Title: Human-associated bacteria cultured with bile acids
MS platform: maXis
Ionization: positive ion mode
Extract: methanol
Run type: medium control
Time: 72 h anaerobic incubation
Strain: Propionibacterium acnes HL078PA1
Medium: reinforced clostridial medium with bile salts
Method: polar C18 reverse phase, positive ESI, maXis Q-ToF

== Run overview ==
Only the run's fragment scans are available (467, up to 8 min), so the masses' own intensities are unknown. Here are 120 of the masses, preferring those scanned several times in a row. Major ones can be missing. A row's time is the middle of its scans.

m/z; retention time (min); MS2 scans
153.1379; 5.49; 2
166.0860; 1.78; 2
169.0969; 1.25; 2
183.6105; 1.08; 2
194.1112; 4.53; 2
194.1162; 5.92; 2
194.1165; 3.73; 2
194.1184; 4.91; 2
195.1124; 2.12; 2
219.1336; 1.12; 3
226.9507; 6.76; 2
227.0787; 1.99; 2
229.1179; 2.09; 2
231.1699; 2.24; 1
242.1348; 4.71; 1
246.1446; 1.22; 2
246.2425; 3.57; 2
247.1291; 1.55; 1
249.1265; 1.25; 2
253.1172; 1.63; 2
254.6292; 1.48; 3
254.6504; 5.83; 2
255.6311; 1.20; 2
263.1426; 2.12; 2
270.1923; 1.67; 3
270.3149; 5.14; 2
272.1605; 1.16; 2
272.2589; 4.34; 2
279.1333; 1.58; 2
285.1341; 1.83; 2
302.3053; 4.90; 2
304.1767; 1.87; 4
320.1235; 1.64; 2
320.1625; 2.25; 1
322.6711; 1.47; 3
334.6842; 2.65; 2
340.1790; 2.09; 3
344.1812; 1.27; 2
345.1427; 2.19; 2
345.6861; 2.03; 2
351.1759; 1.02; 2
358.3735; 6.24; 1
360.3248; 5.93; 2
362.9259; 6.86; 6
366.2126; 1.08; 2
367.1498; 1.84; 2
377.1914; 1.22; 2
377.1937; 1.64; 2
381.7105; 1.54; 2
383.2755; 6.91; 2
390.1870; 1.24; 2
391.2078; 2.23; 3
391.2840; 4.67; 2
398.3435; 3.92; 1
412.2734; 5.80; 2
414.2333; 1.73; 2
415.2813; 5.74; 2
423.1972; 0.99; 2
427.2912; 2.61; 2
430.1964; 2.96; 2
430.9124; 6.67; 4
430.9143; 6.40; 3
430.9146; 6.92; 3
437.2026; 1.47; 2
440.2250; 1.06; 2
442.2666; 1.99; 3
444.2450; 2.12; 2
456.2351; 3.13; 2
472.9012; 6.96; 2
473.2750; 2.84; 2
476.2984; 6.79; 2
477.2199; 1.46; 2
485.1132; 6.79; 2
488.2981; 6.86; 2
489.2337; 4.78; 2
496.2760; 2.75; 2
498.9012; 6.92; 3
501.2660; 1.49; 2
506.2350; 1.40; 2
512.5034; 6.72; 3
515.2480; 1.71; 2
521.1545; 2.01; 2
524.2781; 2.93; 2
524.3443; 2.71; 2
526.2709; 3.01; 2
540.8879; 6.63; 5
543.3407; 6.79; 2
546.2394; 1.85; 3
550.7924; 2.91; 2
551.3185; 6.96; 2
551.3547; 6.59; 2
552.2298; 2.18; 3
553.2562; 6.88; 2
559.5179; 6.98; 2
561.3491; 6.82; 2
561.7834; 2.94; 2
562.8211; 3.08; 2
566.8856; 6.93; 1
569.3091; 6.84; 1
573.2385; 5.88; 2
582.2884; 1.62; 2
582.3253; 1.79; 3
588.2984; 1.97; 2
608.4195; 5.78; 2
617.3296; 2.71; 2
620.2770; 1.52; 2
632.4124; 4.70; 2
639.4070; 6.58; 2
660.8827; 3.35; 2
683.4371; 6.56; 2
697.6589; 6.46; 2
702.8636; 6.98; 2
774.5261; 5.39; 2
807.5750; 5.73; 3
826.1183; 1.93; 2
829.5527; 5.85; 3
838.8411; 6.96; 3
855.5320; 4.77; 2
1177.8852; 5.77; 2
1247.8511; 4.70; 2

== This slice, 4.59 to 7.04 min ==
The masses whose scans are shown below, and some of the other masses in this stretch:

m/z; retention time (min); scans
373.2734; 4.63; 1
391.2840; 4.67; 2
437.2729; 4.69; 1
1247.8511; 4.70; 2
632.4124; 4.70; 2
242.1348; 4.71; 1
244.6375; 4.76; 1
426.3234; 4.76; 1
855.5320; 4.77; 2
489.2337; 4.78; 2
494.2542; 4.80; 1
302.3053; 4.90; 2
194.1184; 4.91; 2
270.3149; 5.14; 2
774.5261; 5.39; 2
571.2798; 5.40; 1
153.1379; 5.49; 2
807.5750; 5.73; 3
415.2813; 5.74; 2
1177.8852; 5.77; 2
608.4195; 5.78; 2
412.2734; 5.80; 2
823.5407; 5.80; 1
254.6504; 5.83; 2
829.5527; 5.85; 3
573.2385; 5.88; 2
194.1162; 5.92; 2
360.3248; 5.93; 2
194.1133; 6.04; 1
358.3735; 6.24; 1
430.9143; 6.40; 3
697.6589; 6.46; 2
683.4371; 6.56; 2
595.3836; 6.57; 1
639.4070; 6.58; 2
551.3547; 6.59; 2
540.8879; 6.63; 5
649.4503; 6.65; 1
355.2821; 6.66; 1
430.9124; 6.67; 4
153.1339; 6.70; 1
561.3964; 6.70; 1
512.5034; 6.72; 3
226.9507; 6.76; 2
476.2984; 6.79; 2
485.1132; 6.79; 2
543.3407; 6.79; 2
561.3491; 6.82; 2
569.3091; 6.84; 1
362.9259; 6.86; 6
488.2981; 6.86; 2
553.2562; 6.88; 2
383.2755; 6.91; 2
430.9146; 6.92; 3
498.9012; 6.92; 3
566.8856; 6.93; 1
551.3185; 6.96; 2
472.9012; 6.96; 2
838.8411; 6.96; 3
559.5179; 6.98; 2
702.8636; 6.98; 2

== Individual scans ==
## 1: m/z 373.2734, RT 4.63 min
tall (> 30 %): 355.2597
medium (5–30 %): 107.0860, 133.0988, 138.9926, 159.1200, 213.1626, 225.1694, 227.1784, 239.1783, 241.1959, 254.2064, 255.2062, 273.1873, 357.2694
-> Ion formula C24H37O3+; adduct and structure open.

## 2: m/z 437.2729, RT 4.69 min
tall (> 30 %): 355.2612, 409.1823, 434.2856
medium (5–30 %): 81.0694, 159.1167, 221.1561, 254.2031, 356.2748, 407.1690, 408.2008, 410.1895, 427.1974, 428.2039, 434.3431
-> Best ion formula, uncertain: C25H41O4S+. A better scan would help confirm this.

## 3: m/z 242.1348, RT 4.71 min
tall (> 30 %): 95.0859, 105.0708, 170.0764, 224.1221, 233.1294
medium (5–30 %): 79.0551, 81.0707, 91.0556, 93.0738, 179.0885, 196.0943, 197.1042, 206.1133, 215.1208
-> Neutral losses: 2 H2O to 206.1133. Small ions: 105.0708 C8H9+, 81.0707 C6H9+, 79.0551 C6H7+.

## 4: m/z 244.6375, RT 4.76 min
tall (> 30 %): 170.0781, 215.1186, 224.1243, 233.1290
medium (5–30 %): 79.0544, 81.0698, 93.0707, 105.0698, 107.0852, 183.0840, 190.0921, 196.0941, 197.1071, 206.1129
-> No annotation.

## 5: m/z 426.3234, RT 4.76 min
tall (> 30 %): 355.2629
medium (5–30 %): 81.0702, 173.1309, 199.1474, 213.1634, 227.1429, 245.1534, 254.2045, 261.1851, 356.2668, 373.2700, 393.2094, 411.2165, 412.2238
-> Best ion formula, uncertain: C24H44NO5+. This ion alone may not settle the call. Confidence 0.64.
Peak assignments: 355.2629: C24H35O2+; 227.1429: C16H19O+; 213.1634: C16H21+; 199.1474: C15H19+; 81.0702: C6H9+

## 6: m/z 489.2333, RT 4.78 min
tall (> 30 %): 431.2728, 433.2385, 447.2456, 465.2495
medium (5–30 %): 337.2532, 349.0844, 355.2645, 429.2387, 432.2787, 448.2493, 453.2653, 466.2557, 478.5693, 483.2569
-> Not annotated.

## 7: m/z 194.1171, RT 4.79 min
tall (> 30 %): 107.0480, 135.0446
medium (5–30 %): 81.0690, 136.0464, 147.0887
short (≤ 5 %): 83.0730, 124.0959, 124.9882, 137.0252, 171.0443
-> Ion formula C11H16NO2+; adduct and structure open. A better scan would help confirm this. Confidence 0.97.
Peak assignments: 135.0446: C8H7O2+ (C3H9N lost); 81.0690: C6H9+

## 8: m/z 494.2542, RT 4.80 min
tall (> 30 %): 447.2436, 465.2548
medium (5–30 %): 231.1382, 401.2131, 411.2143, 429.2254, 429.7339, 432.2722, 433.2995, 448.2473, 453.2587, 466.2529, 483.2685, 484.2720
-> Best ion formula, uncertain: C29H36NO6+. A better scan would help confirm this.

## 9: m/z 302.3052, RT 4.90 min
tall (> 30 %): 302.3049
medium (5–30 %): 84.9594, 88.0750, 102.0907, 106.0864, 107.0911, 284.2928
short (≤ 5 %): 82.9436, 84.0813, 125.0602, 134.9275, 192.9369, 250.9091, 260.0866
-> Ion formula C18H40NO2+; adduct and structure open.

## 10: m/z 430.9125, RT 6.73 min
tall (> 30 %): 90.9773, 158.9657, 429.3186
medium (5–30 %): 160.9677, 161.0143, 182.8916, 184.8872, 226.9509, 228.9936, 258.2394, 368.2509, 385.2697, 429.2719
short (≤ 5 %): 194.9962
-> Reads as salt cluster ion. Confidence 0.80.

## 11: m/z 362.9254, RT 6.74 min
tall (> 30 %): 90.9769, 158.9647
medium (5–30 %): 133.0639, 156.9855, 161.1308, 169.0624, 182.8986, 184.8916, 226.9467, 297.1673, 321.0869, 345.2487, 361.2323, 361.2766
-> Reads as salt cluster ion. Confidence 0.80.

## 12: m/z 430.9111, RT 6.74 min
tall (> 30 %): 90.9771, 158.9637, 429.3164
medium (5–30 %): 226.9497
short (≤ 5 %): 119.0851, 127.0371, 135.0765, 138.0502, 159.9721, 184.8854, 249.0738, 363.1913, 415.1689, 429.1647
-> Reads as salt cluster ion. Confidence 0.80.

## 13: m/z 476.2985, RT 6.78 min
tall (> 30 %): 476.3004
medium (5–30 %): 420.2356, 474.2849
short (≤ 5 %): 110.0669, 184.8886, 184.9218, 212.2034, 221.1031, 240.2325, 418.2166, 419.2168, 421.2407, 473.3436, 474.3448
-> Best ion formula, uncertain: C25H43NNaO6+.

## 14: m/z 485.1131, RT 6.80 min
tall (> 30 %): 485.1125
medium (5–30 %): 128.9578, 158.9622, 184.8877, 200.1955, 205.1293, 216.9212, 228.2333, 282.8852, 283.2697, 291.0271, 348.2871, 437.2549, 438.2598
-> Best ion formula, uncertain: C23H21F3N2NaO3S+. This ion alone may not settle the call.

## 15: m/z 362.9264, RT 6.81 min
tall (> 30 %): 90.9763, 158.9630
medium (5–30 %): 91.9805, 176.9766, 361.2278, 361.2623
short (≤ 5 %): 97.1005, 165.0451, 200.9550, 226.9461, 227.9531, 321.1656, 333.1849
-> Reads as salt cluster ion. Confidence 0.80.

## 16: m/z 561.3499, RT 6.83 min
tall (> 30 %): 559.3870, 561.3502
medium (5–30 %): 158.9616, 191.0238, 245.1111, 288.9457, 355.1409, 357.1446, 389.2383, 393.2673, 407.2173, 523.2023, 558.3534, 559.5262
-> Best ion formula, uncertain: C29H50N2NaO7+. A better scan would help confirm this.

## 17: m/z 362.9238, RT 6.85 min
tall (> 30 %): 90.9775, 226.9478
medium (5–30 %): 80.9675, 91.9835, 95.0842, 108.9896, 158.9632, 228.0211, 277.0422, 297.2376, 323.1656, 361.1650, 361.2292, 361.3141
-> Reads as salt cluster ion. Confidence 0.80.

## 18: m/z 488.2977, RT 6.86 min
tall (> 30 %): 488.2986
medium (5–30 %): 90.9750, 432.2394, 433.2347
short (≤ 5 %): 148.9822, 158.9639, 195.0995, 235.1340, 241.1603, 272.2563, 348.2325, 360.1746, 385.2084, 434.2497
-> Best ion formula, uncertain: C26H43NNaO6+. A better scan would help confirm this.

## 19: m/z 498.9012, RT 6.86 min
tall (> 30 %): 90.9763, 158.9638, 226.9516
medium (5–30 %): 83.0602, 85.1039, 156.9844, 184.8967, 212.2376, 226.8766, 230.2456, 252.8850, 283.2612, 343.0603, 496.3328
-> Reads as salt cluster ion. A better scan would help confirm this. Confidence 0.69.

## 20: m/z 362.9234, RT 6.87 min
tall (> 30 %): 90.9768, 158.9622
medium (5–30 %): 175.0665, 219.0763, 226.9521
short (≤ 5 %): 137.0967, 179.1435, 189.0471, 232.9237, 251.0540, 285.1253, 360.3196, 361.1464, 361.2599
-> Reads as salt cluster ion. Confidence 0.80.

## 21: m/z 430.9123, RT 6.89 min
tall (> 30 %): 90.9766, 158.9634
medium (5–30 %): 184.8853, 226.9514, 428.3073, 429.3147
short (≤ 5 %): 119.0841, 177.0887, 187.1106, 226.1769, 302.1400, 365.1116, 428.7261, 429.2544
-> Reads as salt cluster ion. Confidence 0.84.

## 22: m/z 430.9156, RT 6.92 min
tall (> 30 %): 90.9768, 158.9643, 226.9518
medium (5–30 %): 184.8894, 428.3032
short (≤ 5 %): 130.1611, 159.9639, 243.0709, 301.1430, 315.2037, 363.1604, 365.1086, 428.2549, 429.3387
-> Reads as salt cluster ion. Confidence 0.80.

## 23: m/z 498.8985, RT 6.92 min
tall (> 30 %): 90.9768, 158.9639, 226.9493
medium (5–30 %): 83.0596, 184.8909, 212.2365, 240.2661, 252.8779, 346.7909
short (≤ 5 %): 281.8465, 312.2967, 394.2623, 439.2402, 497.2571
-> Reads as salt cluster ion. Confidence 0.80.

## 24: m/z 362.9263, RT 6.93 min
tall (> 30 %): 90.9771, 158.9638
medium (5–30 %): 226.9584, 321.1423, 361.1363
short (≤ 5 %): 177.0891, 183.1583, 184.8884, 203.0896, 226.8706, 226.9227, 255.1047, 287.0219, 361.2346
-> Reads as salt cluster ion. Confidence 0.80.

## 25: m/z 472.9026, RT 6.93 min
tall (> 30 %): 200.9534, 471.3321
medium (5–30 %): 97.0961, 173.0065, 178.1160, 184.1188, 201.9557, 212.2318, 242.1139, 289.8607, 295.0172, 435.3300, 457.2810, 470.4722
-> Reads as inorganic or metal-containing ion. A better scan would help confirm this. Confidence 0.73.

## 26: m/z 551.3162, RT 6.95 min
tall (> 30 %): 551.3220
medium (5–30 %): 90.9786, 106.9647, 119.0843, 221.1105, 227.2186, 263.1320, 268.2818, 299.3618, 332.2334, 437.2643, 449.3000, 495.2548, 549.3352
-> Neutral losses: C4H8 to 495.2548.

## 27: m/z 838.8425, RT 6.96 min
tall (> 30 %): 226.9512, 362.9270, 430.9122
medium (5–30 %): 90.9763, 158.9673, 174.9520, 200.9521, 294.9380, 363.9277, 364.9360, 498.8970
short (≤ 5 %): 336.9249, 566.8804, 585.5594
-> Reads as salt cluster ion. Confidence 0.71.

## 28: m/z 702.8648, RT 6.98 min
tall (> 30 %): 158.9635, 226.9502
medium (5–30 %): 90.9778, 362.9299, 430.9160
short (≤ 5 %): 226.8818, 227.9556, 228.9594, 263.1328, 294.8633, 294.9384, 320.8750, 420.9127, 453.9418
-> Reads as salt cluster ion. Confidence 0.82.

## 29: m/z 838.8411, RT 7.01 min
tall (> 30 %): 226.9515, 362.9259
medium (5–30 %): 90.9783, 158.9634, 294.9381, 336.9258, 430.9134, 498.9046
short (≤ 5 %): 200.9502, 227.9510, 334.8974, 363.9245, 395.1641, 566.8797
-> Reads as salt cluster ion. Confidence 0.89.

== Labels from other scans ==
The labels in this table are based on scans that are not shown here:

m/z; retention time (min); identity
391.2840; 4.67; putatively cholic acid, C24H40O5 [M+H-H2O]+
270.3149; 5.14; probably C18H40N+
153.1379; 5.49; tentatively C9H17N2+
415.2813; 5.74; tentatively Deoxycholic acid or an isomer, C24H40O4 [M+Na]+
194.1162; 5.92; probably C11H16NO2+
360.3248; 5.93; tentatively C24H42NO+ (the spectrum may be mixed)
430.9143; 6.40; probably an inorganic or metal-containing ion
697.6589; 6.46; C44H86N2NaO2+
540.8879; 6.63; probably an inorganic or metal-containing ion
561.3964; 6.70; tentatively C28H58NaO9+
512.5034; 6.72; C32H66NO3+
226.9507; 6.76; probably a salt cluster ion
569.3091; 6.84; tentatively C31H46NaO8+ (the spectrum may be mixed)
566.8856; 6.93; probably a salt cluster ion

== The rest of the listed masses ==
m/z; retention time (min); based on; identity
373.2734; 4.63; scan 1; probably C24H37O3+
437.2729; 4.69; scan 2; tentatively C25H41O4S+
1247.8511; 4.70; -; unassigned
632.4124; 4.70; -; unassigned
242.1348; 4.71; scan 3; unassigned
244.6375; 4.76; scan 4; unassigned
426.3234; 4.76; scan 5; tentatively C24H44NO5+
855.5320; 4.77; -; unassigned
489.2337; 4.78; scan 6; unassigned
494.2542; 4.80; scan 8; tentatively C29H36NO6+
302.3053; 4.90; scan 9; probably C18H40NO2+
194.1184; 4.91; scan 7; probably C11H16NO2+
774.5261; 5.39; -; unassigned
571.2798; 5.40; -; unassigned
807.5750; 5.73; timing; probably [2M+Na]+ of the molecule that gives 415.2813 (tentatively Deoxycholic acid or an isomer)
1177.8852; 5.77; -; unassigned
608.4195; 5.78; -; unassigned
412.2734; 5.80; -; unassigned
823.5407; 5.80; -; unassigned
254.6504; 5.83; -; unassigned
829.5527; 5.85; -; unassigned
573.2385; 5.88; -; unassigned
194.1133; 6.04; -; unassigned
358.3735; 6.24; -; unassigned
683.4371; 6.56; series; likely a PEG-type polymer or detergent, in a series with steps of C2H4O
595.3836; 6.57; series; likely a PEG-type polymer or detergent, in a series with steps of C2H4O
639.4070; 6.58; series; likely a PEG-type polymer or detergent, in a series with steps of C2H4O
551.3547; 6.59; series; likely a PEG-type polymer or detergent, in a series with steps of C2H4O
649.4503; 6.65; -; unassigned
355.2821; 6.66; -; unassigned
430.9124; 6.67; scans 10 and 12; probably a salt cluster ion
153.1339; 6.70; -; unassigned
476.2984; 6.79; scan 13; tentatively C25H43NNaO6+
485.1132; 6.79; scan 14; tentatively C23H21F3N2NaO3S+
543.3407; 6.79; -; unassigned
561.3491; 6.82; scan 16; tentatively C29H50N2NaO7+
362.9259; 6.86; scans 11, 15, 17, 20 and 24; probably a salt cluster ion
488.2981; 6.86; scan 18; tentatively C26H43NNaO6+
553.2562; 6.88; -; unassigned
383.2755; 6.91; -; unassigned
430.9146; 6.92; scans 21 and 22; probably a salt cluster ion
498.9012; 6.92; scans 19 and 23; probably a salt cluster ion
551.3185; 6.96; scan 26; unassigned
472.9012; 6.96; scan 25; probably an inorganic or metal-containing ion
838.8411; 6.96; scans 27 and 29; probably a salt cluster ion
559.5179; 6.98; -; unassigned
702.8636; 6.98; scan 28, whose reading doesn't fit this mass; unassigned

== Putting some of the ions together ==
- At 5.74 min, 2 masses probably come from one molecule, tentatively Deoxycholic acid or an isomer (C24H40O4): 415.2813 [M+Na]+ and 807.5750 [2M+Na]+.